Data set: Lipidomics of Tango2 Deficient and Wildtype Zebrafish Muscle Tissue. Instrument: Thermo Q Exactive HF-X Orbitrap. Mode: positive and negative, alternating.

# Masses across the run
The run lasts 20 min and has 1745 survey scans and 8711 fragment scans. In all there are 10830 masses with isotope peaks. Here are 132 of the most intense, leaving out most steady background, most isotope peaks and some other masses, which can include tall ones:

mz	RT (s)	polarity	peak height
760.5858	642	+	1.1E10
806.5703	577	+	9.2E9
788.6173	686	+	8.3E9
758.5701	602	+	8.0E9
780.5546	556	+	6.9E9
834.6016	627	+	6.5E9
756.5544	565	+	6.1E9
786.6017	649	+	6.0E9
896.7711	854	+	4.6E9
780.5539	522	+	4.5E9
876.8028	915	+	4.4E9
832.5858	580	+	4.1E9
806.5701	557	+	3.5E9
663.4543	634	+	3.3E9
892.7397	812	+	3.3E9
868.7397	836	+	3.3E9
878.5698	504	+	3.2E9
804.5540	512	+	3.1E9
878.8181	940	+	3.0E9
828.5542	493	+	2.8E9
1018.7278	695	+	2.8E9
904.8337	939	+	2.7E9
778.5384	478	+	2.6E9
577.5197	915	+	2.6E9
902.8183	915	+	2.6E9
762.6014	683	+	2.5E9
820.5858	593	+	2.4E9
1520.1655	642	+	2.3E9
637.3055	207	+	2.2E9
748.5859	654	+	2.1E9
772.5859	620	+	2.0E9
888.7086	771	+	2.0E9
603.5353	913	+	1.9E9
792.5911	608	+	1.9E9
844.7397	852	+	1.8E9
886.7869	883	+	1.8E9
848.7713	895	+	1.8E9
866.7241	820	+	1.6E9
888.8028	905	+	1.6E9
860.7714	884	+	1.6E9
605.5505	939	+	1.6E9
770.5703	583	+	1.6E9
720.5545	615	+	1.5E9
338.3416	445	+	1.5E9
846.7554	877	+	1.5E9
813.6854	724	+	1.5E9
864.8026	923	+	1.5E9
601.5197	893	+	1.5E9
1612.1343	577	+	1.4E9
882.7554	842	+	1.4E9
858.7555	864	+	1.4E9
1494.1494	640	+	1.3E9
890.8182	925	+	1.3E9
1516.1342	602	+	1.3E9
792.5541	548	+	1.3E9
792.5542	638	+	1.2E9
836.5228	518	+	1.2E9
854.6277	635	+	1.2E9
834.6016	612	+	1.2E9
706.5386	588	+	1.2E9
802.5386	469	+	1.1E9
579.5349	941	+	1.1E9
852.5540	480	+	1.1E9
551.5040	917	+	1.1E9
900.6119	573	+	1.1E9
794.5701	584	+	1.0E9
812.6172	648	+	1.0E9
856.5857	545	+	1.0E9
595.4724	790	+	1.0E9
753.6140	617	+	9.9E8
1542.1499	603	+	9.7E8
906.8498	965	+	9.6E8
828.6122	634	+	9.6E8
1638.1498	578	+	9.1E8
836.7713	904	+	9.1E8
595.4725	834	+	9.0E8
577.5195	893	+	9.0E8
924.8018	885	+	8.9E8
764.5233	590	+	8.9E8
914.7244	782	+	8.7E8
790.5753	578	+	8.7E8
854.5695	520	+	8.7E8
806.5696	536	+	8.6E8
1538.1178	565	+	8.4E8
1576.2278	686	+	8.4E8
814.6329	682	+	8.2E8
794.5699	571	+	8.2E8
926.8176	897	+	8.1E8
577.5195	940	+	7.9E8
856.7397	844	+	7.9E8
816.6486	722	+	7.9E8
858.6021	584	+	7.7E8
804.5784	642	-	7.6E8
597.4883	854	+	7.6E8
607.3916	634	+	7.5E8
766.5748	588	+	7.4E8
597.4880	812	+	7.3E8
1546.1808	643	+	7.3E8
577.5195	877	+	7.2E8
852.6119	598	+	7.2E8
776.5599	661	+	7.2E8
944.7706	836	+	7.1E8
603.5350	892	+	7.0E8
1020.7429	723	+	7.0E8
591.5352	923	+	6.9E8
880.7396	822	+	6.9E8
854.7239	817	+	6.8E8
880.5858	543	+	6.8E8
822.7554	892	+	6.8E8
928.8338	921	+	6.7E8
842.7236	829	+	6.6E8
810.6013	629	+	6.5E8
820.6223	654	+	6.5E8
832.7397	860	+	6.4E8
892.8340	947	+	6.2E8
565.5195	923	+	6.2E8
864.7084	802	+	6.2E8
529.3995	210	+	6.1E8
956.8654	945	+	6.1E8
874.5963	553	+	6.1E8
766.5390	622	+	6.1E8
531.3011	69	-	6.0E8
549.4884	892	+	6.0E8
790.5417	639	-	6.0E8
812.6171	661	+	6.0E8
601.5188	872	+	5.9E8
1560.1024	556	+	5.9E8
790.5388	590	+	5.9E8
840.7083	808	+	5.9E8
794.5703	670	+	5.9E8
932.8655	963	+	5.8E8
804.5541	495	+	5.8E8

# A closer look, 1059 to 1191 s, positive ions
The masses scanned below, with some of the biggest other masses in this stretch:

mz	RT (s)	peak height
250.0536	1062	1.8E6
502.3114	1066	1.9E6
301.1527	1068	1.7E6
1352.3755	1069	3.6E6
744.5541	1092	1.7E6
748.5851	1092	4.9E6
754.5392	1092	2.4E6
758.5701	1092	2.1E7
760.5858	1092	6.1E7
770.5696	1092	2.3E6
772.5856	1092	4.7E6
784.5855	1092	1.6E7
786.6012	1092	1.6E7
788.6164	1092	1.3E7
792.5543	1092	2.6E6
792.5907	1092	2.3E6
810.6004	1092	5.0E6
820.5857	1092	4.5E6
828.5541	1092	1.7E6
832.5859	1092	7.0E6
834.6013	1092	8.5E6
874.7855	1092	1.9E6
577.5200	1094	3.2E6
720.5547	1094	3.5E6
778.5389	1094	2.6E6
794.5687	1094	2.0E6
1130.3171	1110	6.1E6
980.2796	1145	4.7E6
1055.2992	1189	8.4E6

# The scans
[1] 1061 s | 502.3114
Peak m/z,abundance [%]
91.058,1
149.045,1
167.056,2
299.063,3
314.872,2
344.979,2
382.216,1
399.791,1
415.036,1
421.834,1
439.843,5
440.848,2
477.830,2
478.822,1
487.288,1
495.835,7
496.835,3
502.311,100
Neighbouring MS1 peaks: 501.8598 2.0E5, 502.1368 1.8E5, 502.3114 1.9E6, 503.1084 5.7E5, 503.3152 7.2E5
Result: Likely siloxane background ion.

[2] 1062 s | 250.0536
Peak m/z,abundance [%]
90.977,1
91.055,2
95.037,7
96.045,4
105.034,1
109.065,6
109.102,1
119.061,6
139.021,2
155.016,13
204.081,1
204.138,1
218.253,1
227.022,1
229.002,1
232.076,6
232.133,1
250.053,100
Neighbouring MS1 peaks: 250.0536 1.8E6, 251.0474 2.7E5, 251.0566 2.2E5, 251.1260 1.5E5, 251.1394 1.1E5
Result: Low-mass fragments fit 109.065 C7H9O+, 96.045 C5H6NO+, 91.055 C7H7+. Formula: undetermined. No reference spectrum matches.

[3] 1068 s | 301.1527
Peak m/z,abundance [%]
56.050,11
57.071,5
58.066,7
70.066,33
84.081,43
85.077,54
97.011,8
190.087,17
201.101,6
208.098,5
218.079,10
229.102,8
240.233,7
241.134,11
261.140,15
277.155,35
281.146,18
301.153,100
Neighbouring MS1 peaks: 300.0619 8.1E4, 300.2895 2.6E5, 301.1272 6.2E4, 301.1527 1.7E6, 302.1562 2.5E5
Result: Tentative composition C15H22N2NaO3+. The call may need more than this one scan.
Peak formulas, by exact mass: m/z 301.153 C15H22N2NaO3+ (precursor) | m/z 241.134 C15H17N2O+ | m/z 218.079 C10H13NNaO3+ (loss of C5H9N) | m/z 208.098 C11H14NO3+ (loss of C4H8NNa) | m/z 201.101 C10H14N2NaO+ | m/z 190.087 C11H12NO2+ | m/z 85.077 C4H9N2+ | m/z 84.081 C5H10N+ | m/z 70.066 C4H8N+ | m/z 58.066 C3H8N+ | m/z 57.071 C4H9+ | m/z 56.050 C3H6N+
Ranked candidates for C15H22N2O3 [M+Na]+: H-Leu-Phe-OH, CC(C)CC(N)C(=O)NC(Cc1ccccc1)C(=O)O 0.04 | H-Ile-Phe, CCC(C)C(N)C(=O)NC(Cc1ccccc1)C(=O)O 0.04 | Phenylalanylisoleucine, CCC(C)C(NC(=O)C(N)Cc1ccccc1)C(=O)O 0.04 | other 0.88

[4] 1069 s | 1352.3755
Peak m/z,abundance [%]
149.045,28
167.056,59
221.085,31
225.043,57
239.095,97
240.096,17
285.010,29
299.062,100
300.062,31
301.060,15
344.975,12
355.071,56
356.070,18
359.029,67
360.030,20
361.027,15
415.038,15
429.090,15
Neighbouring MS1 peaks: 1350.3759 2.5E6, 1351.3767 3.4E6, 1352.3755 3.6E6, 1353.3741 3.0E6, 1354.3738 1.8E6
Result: Likely siloxane background ion.

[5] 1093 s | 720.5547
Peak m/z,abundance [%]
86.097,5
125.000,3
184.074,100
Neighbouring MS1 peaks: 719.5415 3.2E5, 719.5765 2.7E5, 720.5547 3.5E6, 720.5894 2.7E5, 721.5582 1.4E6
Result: Composition C39H79NO8P+; not identified further.
Peak formulas, by exact mass: m/z 184.074 C5H15NO4P+ | m/z 86.097 C5H12N+

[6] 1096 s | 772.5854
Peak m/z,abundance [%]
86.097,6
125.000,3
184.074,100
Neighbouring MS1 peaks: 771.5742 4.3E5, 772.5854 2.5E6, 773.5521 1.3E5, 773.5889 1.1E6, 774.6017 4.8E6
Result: C43H83NO8P+; most likely C43H82NO8P as [M+H]+. No structure assigned. Class: Glycerophospholipids.
Peak formulas, by exact mass: m/z 184.074 C5H15NO4P+ | m/z 86.097 C5H12N+

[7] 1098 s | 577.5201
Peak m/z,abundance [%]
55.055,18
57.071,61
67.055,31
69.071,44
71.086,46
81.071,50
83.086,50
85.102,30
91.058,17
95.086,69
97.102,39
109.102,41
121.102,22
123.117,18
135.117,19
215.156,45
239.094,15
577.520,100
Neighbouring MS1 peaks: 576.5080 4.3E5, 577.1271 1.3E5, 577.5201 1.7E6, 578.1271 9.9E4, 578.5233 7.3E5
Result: Tentative composition C37H69O4+.
Peak formulas, by exact mass: m/z 577.520 C37H69O4+ (precursor) | m/z 135.117 C10H15+ | m/z 123.117 C9H15+ | m/z 121.102 C9H13+ | m/z 109.102 C8H13+ | m/z 97.102 C7H13+ | m/z 95.086 C7H11+ | m/z 85.102 C6H13+ | m/z 83.086 C6H11+ | m/z 81.071 C6H9+ | m/z 71.086 C5H11+ | m/z 69.071 C5H9+ | m/z 67.055 C5H7+ | m/z 57.071 C4H9+ | m/z 55.055 C4H7+

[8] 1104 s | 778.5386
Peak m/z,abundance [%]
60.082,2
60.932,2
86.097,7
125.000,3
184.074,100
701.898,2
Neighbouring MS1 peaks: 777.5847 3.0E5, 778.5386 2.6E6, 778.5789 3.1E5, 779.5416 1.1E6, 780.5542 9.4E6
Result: Tentative composition C42H78NNaO8P+. This ion alone may not settle the call.
Peak formulas, by exact mass: m/z 86.097 C5H12N+

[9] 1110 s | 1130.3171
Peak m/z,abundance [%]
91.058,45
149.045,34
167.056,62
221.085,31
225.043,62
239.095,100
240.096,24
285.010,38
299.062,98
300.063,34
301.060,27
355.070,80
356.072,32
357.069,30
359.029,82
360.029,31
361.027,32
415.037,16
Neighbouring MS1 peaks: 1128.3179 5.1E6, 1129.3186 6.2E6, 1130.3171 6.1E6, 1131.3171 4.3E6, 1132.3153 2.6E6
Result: Low-mass fragments fit 149.045 C5H9O5+. Formula: undetermined. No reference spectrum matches.

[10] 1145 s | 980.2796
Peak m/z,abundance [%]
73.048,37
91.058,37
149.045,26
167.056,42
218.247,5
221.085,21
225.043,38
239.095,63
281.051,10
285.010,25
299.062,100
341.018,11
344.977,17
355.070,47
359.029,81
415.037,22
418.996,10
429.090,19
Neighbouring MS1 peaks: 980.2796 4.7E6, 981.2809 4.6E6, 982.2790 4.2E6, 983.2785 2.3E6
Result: Likely siloxane background ion.

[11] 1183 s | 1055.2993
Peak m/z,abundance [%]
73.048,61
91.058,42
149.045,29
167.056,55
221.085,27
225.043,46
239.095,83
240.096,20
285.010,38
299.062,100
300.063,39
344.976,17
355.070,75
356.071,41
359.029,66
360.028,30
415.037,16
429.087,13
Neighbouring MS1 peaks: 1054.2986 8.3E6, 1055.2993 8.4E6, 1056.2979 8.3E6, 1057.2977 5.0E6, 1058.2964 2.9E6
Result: Likely siloxane background ion.

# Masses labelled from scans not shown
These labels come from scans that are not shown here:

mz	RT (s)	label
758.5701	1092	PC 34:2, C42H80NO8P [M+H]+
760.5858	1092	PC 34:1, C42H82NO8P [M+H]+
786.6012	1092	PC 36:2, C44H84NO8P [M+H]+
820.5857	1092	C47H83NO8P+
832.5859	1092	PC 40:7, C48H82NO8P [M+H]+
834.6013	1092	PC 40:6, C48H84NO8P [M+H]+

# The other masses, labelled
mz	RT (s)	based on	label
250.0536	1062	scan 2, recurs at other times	not assigned (perhaps background, or a peak's tail)
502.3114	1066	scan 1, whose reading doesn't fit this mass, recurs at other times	not assigned (perhaps background, or a peak's tail)
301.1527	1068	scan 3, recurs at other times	tentatively C15H22N2NaO3+ (perhaps background, or a peak's tail)
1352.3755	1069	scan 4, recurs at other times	probably a siloxane background ion (perhaps background, or a peak's tail)
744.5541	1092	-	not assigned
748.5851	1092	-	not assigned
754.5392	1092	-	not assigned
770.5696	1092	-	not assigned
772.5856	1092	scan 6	probably C43H82NO8P [M+H]+
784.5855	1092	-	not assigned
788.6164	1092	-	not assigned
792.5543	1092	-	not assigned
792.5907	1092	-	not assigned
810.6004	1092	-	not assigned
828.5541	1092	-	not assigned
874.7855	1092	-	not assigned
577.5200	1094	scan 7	tentatively C37H69O4+
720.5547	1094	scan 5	C39H79NO8P+
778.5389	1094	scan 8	tentatively C42H78NNaO8P+
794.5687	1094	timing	probably [M+Na]+ of the molecule that gives 772.5856 (C43H82NO8P)
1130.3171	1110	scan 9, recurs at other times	not assigned (perhaps background, or a peak's tail)
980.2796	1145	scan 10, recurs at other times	probably a siloxane background ion (perhaps background, or a peak's tail)
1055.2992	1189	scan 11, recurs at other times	probably a siloxane background ion (perhaps background, or a peak's tail)

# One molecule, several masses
- At 1092 s, 2 masses probably come from one molecule, C43H82NO8P: 772.5856 [M+H]+ and 794.5687 [M+Na]+.